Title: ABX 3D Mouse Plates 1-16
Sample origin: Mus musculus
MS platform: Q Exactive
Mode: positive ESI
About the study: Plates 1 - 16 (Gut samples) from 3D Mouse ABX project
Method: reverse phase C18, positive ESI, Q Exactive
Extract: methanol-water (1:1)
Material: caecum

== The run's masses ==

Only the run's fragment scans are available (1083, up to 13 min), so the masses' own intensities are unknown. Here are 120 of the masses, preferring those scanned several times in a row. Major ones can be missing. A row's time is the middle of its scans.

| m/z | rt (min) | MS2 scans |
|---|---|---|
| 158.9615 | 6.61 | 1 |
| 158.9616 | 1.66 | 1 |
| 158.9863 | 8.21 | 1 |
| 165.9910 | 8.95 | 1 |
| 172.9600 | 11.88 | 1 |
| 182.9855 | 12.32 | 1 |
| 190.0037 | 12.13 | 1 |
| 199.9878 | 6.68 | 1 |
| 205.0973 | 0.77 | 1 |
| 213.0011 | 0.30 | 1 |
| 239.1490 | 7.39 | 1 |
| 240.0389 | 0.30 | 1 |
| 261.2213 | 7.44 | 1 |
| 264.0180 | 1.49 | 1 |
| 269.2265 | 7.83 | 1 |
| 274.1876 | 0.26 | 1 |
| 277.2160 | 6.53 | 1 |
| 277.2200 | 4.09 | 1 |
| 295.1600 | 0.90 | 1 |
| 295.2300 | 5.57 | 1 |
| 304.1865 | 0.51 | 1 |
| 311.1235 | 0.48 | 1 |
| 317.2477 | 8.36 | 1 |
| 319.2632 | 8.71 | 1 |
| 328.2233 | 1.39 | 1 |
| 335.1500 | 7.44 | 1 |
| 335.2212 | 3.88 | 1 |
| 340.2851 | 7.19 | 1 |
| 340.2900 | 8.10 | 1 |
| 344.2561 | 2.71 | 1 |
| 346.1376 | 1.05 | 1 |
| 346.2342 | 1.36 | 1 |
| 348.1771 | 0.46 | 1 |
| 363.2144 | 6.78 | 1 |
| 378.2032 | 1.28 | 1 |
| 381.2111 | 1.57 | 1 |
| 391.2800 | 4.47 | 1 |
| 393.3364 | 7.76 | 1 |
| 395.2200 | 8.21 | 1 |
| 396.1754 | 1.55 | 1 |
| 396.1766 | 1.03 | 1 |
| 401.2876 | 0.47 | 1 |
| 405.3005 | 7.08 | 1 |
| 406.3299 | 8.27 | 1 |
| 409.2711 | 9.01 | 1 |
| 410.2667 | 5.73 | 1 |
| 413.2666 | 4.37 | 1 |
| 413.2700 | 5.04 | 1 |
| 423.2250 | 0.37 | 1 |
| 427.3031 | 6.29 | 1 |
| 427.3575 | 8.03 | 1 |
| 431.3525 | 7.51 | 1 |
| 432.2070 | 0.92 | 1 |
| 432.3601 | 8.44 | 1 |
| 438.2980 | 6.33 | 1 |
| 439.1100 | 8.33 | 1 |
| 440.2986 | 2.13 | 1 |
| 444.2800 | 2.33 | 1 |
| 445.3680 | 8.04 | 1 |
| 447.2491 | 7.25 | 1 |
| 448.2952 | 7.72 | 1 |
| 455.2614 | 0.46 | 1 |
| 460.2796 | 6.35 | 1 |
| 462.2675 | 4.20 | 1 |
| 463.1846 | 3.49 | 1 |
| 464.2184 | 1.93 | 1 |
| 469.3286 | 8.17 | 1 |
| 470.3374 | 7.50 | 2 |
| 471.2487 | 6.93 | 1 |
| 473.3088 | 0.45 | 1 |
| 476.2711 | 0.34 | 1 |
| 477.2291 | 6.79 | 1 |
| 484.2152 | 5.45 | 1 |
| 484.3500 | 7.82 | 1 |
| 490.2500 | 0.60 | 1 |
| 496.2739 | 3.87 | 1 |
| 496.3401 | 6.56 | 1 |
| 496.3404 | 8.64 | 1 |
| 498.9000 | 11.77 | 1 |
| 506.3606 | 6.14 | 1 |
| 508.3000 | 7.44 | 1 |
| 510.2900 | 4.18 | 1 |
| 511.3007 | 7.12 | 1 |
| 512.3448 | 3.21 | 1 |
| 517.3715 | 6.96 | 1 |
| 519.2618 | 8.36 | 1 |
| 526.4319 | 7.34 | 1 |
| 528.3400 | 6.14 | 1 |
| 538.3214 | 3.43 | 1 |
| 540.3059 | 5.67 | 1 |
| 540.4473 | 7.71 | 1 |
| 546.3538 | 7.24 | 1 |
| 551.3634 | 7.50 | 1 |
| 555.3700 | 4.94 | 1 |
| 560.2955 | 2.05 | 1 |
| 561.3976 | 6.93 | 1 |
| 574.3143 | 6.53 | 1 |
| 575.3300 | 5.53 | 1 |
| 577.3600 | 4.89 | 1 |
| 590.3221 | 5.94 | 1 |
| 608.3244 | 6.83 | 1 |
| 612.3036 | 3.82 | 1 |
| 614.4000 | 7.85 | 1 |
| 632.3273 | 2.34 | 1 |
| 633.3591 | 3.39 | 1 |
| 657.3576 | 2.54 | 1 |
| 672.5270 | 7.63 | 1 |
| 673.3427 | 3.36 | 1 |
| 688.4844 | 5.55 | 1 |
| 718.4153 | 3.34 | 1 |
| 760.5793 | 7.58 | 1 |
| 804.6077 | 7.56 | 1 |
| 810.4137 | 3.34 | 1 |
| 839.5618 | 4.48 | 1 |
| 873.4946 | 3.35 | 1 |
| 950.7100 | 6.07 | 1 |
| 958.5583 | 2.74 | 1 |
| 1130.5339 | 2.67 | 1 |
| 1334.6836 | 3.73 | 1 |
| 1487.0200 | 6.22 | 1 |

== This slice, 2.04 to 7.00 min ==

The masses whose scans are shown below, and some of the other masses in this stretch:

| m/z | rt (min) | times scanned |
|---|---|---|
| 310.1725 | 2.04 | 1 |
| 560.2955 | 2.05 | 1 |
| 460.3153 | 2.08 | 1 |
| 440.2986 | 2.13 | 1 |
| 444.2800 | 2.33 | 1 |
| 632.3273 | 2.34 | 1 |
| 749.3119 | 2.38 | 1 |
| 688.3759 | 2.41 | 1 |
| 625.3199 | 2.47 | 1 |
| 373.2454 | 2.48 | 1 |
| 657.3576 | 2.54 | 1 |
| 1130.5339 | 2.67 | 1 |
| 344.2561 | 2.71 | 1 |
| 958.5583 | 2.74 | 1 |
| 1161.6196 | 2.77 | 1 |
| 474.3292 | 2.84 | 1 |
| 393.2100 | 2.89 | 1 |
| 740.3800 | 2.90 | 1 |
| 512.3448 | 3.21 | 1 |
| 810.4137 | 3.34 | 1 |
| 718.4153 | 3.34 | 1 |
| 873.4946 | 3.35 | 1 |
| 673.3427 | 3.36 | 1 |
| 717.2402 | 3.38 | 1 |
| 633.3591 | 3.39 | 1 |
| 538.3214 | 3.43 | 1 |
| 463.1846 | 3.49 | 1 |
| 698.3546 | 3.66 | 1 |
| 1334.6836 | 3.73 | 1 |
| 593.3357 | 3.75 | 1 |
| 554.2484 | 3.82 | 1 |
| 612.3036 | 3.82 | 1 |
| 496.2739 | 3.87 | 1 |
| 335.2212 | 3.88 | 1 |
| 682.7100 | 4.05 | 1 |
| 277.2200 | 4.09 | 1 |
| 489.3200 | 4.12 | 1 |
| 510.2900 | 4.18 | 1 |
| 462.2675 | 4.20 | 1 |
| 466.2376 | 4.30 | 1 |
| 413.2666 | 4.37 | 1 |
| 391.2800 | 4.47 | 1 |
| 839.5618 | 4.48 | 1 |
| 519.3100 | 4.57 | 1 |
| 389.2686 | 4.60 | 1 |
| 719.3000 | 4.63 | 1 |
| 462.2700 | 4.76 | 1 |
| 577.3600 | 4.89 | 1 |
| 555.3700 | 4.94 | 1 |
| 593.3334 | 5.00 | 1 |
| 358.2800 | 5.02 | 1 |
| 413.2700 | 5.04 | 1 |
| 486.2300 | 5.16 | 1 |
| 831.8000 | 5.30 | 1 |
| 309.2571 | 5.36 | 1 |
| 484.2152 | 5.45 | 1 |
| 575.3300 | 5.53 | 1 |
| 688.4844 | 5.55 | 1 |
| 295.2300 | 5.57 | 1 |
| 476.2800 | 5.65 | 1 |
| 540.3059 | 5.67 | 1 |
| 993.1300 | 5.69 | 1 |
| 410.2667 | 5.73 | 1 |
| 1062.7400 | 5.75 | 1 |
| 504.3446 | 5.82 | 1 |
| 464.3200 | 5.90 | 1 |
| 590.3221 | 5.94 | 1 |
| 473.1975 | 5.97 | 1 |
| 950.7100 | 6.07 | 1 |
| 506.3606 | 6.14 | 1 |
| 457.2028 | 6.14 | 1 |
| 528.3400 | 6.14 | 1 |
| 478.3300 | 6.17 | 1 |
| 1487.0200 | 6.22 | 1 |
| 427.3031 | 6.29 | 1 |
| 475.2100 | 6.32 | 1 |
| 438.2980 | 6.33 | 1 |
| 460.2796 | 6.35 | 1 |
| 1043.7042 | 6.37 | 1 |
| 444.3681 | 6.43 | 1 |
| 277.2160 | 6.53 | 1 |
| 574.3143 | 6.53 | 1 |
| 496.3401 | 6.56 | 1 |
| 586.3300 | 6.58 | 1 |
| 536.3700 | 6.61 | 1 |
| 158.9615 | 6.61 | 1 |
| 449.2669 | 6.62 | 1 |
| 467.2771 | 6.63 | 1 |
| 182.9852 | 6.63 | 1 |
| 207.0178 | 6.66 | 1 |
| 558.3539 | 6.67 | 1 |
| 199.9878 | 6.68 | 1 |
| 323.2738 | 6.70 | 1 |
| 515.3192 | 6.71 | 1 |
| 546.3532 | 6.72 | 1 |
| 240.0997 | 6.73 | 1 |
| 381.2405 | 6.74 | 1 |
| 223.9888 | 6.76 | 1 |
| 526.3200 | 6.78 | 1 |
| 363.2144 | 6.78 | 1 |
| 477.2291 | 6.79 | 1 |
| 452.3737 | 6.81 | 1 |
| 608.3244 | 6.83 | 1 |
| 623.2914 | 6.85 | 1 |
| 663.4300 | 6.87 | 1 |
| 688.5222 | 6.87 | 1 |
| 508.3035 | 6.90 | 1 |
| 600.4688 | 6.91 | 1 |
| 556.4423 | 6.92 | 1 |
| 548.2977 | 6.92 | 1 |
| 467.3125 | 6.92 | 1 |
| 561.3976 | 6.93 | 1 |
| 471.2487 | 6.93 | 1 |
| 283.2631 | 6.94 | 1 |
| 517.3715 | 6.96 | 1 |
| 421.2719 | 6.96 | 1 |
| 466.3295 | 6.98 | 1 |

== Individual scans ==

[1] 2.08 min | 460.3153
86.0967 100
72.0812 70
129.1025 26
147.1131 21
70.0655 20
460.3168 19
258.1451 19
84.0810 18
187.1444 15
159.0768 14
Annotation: Ion C21H42N5O6+, likely [M+H]+ of C21H41N5O6; structure open. Estimated probability 0.90. Class: Polypeptides.
Assigned peaks:
- 460.3168 C21H42N5O6+ precursor
- 258.1451 C11H20N3O4+
- 187.1444 C9H19N2O2+
- 159.0768 C6H11N2O3+
- 147.1131 C6H15N2O2+
- 129.1025 C6H13N2O+
- 86.0967 C5H12N+
- 84.0810 C5H10N+
- 72.0812 C4H10N+
- 70.0655 C4H8N+
Structure candidates for C21H41N5O6 [M+H]+, most likely first:
- CC(C)CC(N)C(=O)NC(C(=O)NC(C(=O)NC(CCCCN)C(=O)O)C(C)C)C(C)O (in silico), p=6%
- CC(C)CC(NC(=O)C(NC(=O)C(N)C(C)C)C(C)O)C(=O)NC(CCCCN)C(=O)O (in silico), p=4%
- none of these, p=90%

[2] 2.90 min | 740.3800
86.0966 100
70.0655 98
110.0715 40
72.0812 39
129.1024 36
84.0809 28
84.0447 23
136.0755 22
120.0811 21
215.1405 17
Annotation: By mass alone: 129.1024 C6H13N2O+, 120.0811 C8H10N+, 110.0715 C5H8N3+, 86.0966 C5H12N+, 84.0809 C5H10N+, 84.0447 C4H6NO+, 72.0812 C4H10N+, 70.0655 C4H8N+.

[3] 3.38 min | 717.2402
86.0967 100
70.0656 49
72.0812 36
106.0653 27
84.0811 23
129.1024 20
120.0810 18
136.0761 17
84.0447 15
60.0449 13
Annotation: Tentative composition C32H41N6O9S2+. This scan alone may not settle the call. Estimated probability 0.79.
Assigned peaks:
- 136.0761 C8H10NO+
- 129.1024 C6H13N2O+
- 120.0810 C8H10N+
- 106.0653 C7H8N+
- 86.0967 C5H12N+
- 84.0811 C5H10N+
- 84.0447 C4H6NO+
- 72.0812 C4H10N+
- 70.0656 C4H8N+
- 60.0449 C2H6NO+

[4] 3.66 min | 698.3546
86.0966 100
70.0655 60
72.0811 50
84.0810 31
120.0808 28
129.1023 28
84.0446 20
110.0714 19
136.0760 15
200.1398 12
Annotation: By mass alone: 136.0760 C8H10NO+, 129.1023 C6H13N2O+, 120.0808 C8H10N+, 110.0714 C5H8N3+, 86.0966 C5H12N+, 84.0810 C5H10N+, 84.0446 C4H6NO+, 72.0811 C4H10N+, 70.0655 C4H8N+.

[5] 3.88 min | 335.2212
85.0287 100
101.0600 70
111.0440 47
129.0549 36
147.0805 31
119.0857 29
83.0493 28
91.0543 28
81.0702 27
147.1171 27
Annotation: By mass alone: 147.1171 C11H15+, 129.0549 C6H9O3+, 119.0857 C9H11+, 111.0440 C6H7O2+, 101.0600 C5H9O2+, 91.0543 C7H7+, 85.0287 C4H5O2+, 83.0493 C5H7O+, 81.0702 C6H9+.

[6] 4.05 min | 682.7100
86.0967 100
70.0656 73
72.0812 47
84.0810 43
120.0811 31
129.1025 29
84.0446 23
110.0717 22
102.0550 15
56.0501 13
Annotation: By mass alone: 129.1025 C6H13N2O+, 120.0811 C8H10N+, 110.0717 C5H8N3+, 102.0550 C4H8NO2+, 86.0967 C5H12N+, 84.0810 C5H10N+, 84.0446 C4H6NO+, 72.0812 C4H10N+, 70.0656 C4H8N+, 56.0501 C3H6N+. Ranked ion formulas (unconfirmed): C44H92NO3+ 0.29.

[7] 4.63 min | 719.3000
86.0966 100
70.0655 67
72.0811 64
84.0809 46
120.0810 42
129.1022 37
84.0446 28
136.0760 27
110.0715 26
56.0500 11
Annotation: By mass alone: 136.0760 C8H10NO+, 129.1022 C6H13N2O+, 120.0810 C8H10N+, 110.0715 C5H8N3+, 86.0966 C5H12N+, 84.0809 C5H10N+, 84.0446 C4H6NO+, 72.0811 C4H10N+, 70.0655 C4H8N+, 56.0500 C3H6N+. Ranked ion formulas (unconfirmed): C30H47N4O16+ 0.11.

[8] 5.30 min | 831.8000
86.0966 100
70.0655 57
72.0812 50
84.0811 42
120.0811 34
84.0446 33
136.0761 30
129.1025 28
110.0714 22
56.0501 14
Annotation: By mass alone: 136.0761 C8H10NO+, 129.1025 C6H13N2O+, 120.0811 C8H10N+, 110.0714 C5H8N3+, 86.0966 C5H12N+, 84.0811 C5H10N+, 84.0446 C4H6NO+, 72.0812 C4H10N+, 70.0655 C4H8N+, 56.0501 C3H6N+.

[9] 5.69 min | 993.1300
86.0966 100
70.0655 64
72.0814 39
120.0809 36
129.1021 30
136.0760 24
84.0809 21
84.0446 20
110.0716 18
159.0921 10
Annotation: By mass alone: 159.0921 C10H11N2+, 136.0760 C8H10NO+, 120.0809 C8H10N+, 110.0716 C5H8N3+, 86.0966 C5H12N+, 84.0809 C5H10N+, 84.0446 C4H6NO+, 72.0814 C4H10N+, 70.0655 C4H8N+.

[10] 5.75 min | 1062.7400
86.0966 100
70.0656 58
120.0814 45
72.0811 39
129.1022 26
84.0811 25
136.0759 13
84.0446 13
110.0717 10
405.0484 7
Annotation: By mass alone: 136.0759 C8H10NO+, 129.1022 C6H13N2O+, 120.0814 C8H10N+, 110.0717 C5H8N3+, 86.0966 C5H12N+, 84.0811 C5H10N+, 84.0446 C4H6NO+, 72.0811 C4H10N+, 70.0656 C4H8N+.

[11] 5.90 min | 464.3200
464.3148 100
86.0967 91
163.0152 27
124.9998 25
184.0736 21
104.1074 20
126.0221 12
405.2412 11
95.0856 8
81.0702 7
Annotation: By mass alone: 104.1074 C5H14NO+, 95.0856 C7H11+, 86.0967 C5H12N+, 81.0702 C6H9+.

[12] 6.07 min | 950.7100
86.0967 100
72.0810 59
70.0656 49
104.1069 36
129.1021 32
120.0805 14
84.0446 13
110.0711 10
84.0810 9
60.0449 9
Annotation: By mass alone: 120.0805 C8H10N+, 110.0711 C5H8N3+, 104.1069 C5H14NO+, 86.0967 C5H12N+, 84.0810 C5H10N+, 84.0446 C4H6NO+, 72.0810 C4H10N+, 70.0656 C4H8N+, 60.0449 C2H6NO+.

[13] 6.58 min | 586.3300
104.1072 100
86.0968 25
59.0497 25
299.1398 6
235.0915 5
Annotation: By mass alone: 104.1072 C5H14NO+, 86.0968 C5H12N+, 59.0497 C3H7O+.

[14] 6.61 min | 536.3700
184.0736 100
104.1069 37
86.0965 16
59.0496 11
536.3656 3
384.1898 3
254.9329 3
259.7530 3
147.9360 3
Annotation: lysophosphatidylcholine; LPC 19:1; C27H54NO7P; [M+H]+. Double-bond position and branching are not determined.
Assigned peaks:
- 536.3656 C27H55NO7P+ precursor
- 184.0736 C5H15NO4P+
- 104.1069 C5H14NO+
- 86.0965 C5H12N+
- 59.0496 C3H7O+

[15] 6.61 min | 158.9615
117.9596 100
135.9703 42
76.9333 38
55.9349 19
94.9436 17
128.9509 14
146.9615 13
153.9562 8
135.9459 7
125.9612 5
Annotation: Likely salt cluster ion. Estimated probability 0.80.

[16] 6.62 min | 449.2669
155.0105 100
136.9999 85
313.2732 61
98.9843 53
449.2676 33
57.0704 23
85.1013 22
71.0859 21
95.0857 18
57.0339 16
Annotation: Ion C22H42O7P+, likely [M+H]+ of C22H41O7P; structure open. This ion alone may not settle the call. Estimated probability 0.79.
Assigned peaks:
- 449.2676 C22H42O7P+ precursor
- 313.2732 C19H37O3+
- 155.0105 C3H8O5P+
- 136.9999 C3H6O4P+
- 98.9843 H4O4P+
- 95.0857 C7H11+
- 85.1013 C6H13+
- 71.0859 C5H11+
- 57.0704 C4H9+
- 57.0339 C3H5O+

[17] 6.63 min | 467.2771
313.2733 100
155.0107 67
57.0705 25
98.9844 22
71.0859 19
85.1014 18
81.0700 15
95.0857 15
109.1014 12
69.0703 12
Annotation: Tentative composition C22H44O8P+. Estimated probability 0.68. Class: Glycerophospholipids.
Assigned peaks:
- 313.2733 C19H37O3+
- 155.0107 C3H8O5P+
- 109.1014 C8H13+
- 98.9844 H4O4P+
- 95.0857 C7H11+
- 85.1014 C6H13+
- 81.0700 C6H9+
- 71.0859 C5H11+
- 69.0703 C5H9+
- 57.0705 C4H9+

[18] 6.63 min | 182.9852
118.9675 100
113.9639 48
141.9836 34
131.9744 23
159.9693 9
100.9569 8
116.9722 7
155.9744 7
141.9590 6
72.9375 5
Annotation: Likely inorganic or metal-containing ion. Estimated probability 0.80.

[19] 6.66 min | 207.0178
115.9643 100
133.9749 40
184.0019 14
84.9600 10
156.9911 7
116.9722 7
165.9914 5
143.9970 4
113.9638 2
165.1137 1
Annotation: Likely inorganic or metal-containing ion. Estimated probability 0.80.

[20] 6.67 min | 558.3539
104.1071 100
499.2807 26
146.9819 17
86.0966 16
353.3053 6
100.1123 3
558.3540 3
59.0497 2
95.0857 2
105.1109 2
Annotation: Appears at about the same time as scan 14, and the two masses fit one molecule, C27H54NO7P, as [M+H]+ there and [M+Na]+ here. Tentatively the lipid LPC 19:1 (C27H54NO7P, [M+Na]+). Estimated probability 0.50.
Assigned peaks:
- 558.3540 C27H54NNaO7P+ precursor
- 499.2807 C24H45NaO7P+ (loss of C3H9N)
- 353.3053 C22H41O3+
- 146.9819 C2H5NaO4P+
- 104.1071 C5H14NO+
- 86.0966 C5H12N+

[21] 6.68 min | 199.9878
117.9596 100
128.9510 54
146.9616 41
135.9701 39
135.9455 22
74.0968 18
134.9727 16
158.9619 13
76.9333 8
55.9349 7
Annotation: Likely inorganic or metal-containing ion. Estimated probability 0.80.

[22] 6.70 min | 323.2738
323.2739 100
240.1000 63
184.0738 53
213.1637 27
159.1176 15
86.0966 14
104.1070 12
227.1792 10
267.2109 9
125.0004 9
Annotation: Losses from the precursor: C4H8 to 267.2109. By mass alone: 159.1176 C12H15+, 104.1070 C5H14NO+, 86.0966 C5H12N+.

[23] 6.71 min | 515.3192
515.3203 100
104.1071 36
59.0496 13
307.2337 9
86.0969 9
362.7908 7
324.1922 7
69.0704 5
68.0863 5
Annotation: By mass alone: 104.1071 C5H14NO+, 86.0969 C5H12N+, 69.0704 C5H9+, 59.0496 C3H7O+.

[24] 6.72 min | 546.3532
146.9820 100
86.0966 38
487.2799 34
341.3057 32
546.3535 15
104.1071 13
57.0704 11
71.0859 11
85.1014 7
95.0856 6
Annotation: Ion C26H54NNaO7P+, likely [M+Na]+ of C26H54NO7P; structure open. Estimated probability 1.00. Class: Glycerophospholipids.
Assigned peaks:
- 546.3535 C26H54NNaO7P+ precursor
- 487.2799 C23H45NaO7P+ (loss of C3H9N)
- 341.3057 C21H41O3+
- 146.9820 C2H5NaO4P+
- 104.1071 C5H14NO+
- 95.0856 C7H11+
- 86.0966 C5H12N+
- 85.1014 C6H13+
- 71.0859 C5H11+
- 57.0704 C4H9+

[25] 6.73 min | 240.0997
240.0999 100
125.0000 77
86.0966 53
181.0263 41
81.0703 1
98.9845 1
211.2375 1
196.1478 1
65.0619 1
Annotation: [M]+ of C8H19NO5P; a weak lead is C[N+](C)(C)CCOP(=O)(O)OCCC=O or something close to it. Estimated probability 0.50. Class: Organic phosphoric acids and derivatives.
Assigned peaks:
- 240.0999 C8H19NO5P+ precursor
- 181.0263 C5H10O5P+ (loss of C3H9N)
- 125.0000 C2H6O4P+
- 86.0966 C5H12N+

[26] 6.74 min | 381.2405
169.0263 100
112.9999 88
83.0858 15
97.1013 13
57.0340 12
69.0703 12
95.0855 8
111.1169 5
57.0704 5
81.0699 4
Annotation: Tentative composition C23H34NaO3+. This ion alone may not settle the call. Estimated probability 0.69.
Assigned peaks:
- 169.0263 C9H6NaO2+
- 111.1169 C8H15+
- 97.1013 C7H13+
- 95.0855 C7H11+
- 83.0858 C6H11+
- 81.0699 C6H9+
- 69.0703 C5H9+
- 57.0704 C4H9+
- 57.0340 C3H5O+

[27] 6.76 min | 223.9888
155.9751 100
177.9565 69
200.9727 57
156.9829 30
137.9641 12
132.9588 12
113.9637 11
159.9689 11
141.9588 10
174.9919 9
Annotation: Likely inorganic or metal-containing ion. Estimated probability 0.80.

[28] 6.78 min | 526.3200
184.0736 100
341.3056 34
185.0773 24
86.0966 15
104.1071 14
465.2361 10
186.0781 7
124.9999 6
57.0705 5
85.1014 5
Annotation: By mass alone: 104.1071 C5H14NO+, 86.0966 C5H12N+, 85.1014 C6H13+, 57.0705 C4H9+.

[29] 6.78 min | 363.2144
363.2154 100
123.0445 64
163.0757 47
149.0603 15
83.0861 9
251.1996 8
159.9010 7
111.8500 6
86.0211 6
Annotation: Tentative composition C19H32NaO5+. This ion alone may not settle the call. Estimated probability 0.75.
Assigned peaks:
- 363.2154 C19H32NaO5+ precursor
- 251.1996 C14H28NaO2+
- 163.0757 C10H11O2+
- 149.0603 C9H9O2+
- 123.0445 C7H7O2+
- 83.0861 C6H11+

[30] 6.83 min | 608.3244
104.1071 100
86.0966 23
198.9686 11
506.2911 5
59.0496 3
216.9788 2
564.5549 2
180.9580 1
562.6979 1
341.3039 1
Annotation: By mass alone: 104.1071 C5H14NO+, 86.0966 C5H12N+.

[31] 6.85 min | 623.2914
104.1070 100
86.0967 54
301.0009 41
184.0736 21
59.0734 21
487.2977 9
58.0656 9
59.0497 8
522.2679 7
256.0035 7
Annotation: By mass alone: 104.1070 C5H14NO+, 86.0967 C5H12N+, 59.0497 C3H7O+, 58.0656 C3H8N+.

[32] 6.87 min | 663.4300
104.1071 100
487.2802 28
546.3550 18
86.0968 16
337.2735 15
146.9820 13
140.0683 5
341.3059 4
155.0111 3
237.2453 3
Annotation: By mass alone: 104.1071 C5H14NO+, 86.0968 C5H12N+.

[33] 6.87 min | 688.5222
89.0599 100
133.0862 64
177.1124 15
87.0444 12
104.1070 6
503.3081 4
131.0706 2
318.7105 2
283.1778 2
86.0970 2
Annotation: Ion C34H74NO12+, likely [M+NH4]+ of C34H70O12; structure open. Estimated probability 0.88. Class: Organooxygen compounds.
Assigned peaks:
- 177.1124 C8H17O4+
- 133.0862 C6H13O3+
- 89.0599 C4H9O2+
- 87.0444 C4H7O2+
Structure candidates for C34H70O12 [M+NH4]+, most likely first:
- CCCCCCCCCCCCOCCOCCOCCOCCOCCOCCOCCOCCOCCOCCOCCO, p=36%
- CCCCCCCCCCC(C)OCCOCCOCCOCCOCCOCCOCCOCCOCCOCCOCCO (in silico), p=4%
- none of these, p=60%

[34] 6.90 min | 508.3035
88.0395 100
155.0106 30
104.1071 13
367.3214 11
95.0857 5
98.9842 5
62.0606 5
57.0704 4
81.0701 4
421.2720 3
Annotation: Tentative composition C24H47NO8P+. Estimated probability 0.81. Class: Glycerophospholipids.
Assigned peaks:
- 367.3214 C23H43O3+
- 155.0106 C3H8O5P+
- 104.1071 C5H14NO+
- 98.9842 H4O4P+
- 95.0857 C7H11+
- 88.0395 C3H6NO2+
- 81.0701 C6H9+
- 62.0606 C2H8NO+
- 57.0704 C4H9+

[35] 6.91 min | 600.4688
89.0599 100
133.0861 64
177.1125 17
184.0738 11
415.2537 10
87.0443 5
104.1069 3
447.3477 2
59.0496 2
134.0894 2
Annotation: Likely Polidocanol, CCCCCCCCCCCCOCCOCCOCCOCCOCCOCCOCCOCCOCCO or a close isomer (C30H62O10, [M+NH4]+). Estimated probability 0.86. Class: Organooxygen compounds.
Assigned peaks:
- 415.2537 C18H39O10+
- 177.1125 C8H17O4+
- 133.0861 C6H13O3+
- 89.0599 C4H9O2+
- 87.0443 C4H7O2+

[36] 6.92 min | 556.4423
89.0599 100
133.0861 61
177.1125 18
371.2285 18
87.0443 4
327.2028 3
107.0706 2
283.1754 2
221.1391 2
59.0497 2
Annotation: Likely Octaethylene glycol monododecyl ether, CCCCCCCCCCCCOCCOCCOCCOCCOCCOCCOCCOCCO or a close isomer (C28H58O9, [M+NH4]+). Estimated probability 0.74. Class: Organooxygen compounds.
Assigned peaks:
- 371.2285 C16H35O9+
- 177.1125 C8H17O4+
- 133.0861 C6H13O3+
- 89.0599 C4H9O2+
- 87.0443 C4H7O2+

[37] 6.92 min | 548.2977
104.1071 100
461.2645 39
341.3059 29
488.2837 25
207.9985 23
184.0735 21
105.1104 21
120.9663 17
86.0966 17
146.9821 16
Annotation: Tentatively the lipid LPS 18:0 (C24H48NO9P, [M+Na]+). Estimated probability 0.67.
Assigned peaks:
- 461.2645 C21H43NaO7P+ (loss of C3H5NO2)
- 341.3059 C21H41O3+
- 207.9985 C3H8NNaO6P+
- 146.9821 C2H5NaO4P+
- 104.1071 C5H14NO+
- 86.0966 C5H12N+

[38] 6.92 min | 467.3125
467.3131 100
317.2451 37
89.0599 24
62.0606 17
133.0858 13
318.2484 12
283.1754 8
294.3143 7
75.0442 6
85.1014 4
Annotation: Tentative composition C28H44NaO4+. This scan alone may not settle the call. Estimated probability 0.73.
Assigned peaks:
- 467.3131 C28H44NaO4+ precursor
- 317.2451 C19H34NaO2+
- 85.1014 C6H13+
- 75.0442 C3H7O2+

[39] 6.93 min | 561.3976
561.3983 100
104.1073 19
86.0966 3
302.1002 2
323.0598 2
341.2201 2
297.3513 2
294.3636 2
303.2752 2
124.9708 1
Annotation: Elutes with scan 36, and together they fit one molecule, C28H58O9, as [M+NH4]+ there and [M+Na]+ here. From this scan alone: By mass alone: 104.1073 C5H14NO+, 86.0966 C5H12N+.

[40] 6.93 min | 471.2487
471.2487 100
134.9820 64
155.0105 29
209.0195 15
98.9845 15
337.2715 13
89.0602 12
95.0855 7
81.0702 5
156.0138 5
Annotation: [M+Na]+ of C22H41O7P; a weak lead is CCCCCC=CCC=CCCCCCCCC(=O)OCC(O)COP(=O)(O)OC or something close to it. Estimated probability 0.65.
Assigned peaks:
- 471.2487 C22H41NaO7P+ precursor
- 337.2715 C19H38NaO3+
- 209.0195 C4H11NaO6P+
- 134.9820 CH5NaO4P+
- 95.0855 C7H11+
- 89.0602 C4H9O2+
- 81.0702 C6H9+

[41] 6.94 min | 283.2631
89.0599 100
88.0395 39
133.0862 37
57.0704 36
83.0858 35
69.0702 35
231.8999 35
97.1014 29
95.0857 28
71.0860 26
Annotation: Tentatively the lipid FA 18:1 (C18H34O2, [M+H]+). Estimated probability 0.51.
Assigned peaks:
- 97.1014 C7H13+
- 95.0857 C7H11+
- 83.0858 C6H11+
- 71.0860 C5H11+
- 69.0702 C5H9+
- 57.0704 C4H9+

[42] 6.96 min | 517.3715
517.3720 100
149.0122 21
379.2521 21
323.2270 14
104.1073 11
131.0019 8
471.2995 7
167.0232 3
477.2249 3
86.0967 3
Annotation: By mass alone: 104.1073 C5H14NO+, 86.0967 C5H12N+.

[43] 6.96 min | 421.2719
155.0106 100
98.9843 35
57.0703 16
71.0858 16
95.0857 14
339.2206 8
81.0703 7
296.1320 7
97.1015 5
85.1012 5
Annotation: Tentative composition C21H42O6P+. Estimated probability 0.74.
Assigned peaks:
- 155.0106 C3H8O5P+
- 98.9843 H4O4P+
- 97.1015 C7H13+
- 95.0857 C7H11+
- 85.1012 C6H13+
- 81.0703 C6H9+
- 71.0858 C5H11+
- 57.0703 C4H9+
Structure candidates for C21H41O6P [M+H]+, most likely first:
- CPA(18:0/0:0), CCCCCCCCCCCCCCCCCC(=O)OCC1COP(=O)(O)O1, p=41%
- none of these, p=59%

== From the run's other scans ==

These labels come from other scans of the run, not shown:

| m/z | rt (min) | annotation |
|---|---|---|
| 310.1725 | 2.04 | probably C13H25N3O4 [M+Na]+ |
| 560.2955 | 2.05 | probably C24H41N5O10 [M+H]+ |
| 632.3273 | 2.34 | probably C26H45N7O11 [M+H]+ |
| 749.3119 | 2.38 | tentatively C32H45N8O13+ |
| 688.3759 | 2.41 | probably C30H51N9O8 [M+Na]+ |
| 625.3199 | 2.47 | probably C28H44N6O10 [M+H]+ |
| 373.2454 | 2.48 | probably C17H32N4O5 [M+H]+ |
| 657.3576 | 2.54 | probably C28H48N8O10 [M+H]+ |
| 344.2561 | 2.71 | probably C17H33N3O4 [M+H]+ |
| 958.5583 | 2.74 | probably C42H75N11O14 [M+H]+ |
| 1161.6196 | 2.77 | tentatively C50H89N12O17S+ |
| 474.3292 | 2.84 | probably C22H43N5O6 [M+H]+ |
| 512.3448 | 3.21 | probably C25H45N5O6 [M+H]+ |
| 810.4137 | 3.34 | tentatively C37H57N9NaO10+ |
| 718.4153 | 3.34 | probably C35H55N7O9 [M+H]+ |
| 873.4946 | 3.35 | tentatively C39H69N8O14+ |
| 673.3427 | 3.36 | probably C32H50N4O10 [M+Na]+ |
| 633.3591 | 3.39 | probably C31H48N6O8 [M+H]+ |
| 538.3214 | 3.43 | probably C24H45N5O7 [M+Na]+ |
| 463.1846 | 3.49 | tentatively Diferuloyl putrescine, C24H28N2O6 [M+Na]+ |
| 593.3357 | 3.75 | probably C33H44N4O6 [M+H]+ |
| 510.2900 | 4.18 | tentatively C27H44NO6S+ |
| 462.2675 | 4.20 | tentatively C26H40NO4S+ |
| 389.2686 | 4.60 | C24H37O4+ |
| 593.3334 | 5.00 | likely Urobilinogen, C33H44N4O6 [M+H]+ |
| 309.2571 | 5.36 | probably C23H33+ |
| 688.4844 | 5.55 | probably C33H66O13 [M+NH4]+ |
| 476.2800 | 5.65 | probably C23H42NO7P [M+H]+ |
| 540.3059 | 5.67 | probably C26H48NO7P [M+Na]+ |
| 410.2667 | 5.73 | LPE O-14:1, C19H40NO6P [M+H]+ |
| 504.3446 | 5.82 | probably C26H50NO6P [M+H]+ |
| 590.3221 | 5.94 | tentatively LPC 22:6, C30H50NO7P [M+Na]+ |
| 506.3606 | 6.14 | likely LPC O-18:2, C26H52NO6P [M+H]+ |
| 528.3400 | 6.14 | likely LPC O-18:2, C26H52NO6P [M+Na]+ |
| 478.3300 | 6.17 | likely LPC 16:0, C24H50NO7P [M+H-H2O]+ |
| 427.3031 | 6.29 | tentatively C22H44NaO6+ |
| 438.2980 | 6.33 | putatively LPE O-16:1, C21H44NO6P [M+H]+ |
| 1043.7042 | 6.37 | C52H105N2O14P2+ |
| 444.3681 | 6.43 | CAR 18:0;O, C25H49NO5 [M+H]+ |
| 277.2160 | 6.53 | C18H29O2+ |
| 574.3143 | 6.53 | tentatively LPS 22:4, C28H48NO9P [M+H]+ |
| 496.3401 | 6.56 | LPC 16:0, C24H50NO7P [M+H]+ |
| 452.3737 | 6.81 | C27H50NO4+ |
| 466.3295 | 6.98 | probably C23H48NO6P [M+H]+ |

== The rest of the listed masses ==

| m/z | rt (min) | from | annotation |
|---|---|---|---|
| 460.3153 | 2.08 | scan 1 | probably C21H41N5O6 [M+H]+ |
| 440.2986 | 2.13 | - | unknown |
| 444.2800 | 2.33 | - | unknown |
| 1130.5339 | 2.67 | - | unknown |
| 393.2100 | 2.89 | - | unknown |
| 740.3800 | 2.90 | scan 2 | unknown |
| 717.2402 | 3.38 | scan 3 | tentatively C32H41N6O9S2+ |
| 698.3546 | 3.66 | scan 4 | unknown |
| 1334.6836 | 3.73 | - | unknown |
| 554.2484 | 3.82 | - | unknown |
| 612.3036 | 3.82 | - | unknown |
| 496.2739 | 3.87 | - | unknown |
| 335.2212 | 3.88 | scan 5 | unknown |
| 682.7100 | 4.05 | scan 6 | unknown |
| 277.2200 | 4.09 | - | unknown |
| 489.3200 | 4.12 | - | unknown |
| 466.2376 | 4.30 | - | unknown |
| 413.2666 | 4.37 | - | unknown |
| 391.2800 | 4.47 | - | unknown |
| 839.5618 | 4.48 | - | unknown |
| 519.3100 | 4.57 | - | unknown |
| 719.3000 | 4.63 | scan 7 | unknown |
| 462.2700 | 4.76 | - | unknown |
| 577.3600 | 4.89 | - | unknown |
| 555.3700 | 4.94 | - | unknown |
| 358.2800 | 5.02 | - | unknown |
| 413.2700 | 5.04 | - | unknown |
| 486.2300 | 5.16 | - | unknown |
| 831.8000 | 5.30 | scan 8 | unknown |
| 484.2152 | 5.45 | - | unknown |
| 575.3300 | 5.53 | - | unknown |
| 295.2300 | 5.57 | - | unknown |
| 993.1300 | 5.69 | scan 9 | unknown |
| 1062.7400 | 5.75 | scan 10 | unknown |
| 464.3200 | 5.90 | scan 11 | unknown |
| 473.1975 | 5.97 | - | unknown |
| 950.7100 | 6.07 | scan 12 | unknown |
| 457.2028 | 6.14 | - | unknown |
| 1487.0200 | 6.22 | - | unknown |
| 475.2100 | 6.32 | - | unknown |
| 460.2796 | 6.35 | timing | probably [M+Na]+ of the molecule that gives 438.2980 (putatively LPE O-16:1) |
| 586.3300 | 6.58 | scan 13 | unknown |
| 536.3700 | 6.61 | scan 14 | LPC 19:1, C27H54NO7P [M+H]+ |
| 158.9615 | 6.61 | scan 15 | probably a salt cluster ion |
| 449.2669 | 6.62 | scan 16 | probably C22H41O7P [M+H]+ |
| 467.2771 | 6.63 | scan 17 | tentatively C22H44O8P+ |
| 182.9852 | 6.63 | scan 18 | probably an inorganic or metal-containing ion |
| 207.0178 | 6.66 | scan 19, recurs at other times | probably an inorganic or metal-containing ion (perhaps background, or a peak's tail) |
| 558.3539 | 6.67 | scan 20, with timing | probably [M+Na]+ of the molecule that gives 536.3700 (LPC 19:1) |
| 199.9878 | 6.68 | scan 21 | probably an inorganic or metal-containing ion |
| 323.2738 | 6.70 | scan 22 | unknown |
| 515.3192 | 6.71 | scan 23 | unknown |
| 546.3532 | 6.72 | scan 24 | probably C26H54NO7P [M+Na]+ |
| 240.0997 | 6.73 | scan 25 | tentatively C[N+](C)(C)CCOP(=O)(O)OCCC=O or an isomer, C8H19NO5P [M]+ |
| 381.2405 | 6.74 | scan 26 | tentatively C23H34NaO3+ |
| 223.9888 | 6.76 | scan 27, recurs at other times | probably an inorganic or metal-containing ion (perhaps background, or a peak's tail) |
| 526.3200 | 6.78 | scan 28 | unknown |
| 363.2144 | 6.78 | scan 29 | tentatively C19H32NaO5+ |
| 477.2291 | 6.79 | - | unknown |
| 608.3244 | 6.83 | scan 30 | unknown |
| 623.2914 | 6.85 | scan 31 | unknown |
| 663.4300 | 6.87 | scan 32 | unknown |
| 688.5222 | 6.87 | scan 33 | probably C34H70O12 [M+NH4]+, in a PEG-type series, so probably a contaminant |
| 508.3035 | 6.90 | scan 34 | tentatively C24H47NO8P+ |
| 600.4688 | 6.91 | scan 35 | likely Polidocanol or an isomer, C30H62O10 [M+NH4]+, usually a lab contaminant |
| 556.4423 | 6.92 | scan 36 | likely Octaethylene glycol monododecyl ether or an isomer, C28H58O9 [M+NH4]+, usually a lab contaminant |
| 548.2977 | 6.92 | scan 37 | tentatively LPS 18:0, C24H48NO9P [M+Na]+ |
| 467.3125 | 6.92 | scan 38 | tentatively C28H44NaO4+ |
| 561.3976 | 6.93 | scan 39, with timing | probably [M+Na]+ of the molecule that gives 556.4423 (likely Octaethylene glycol monododecyl ether or an isomer), usually a lab contaminant |
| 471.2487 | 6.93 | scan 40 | tentatively CCCCCC=CCC=CCCCCCCCC(=O)OCC(O)COP(=O)(O)OC or an isomer, C22H41O7P [M+Na]+ |
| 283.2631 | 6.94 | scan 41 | tentatively FA 18:1, C18H34O2 [M+H]+ |
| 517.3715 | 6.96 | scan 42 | unknown |
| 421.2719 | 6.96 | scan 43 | tentatively C21H42O6P+ |

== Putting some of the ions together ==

- At 6.33 min, 2 masses probably come from one molecule, putatively LPE O-16:1 (C21H44NO6P): 438.2980 [M+H]+ and 460.2796 [M+Na]+.
- At 6.61 min, 2 masses probably come from one molecule, LPC 19:1 (C27H54NO7P): 536.3700 [M+H]+ and 558.3539 [M+Na]+.
- At 6.92 min, 2 masses probably come from one molecule, likely Octaethylene glycol monododecyl ether or an isomer (C28H58O9), usually a lab contaminant: 556.4423 [M+NH4]+ and 561.3976 [M+Na]+.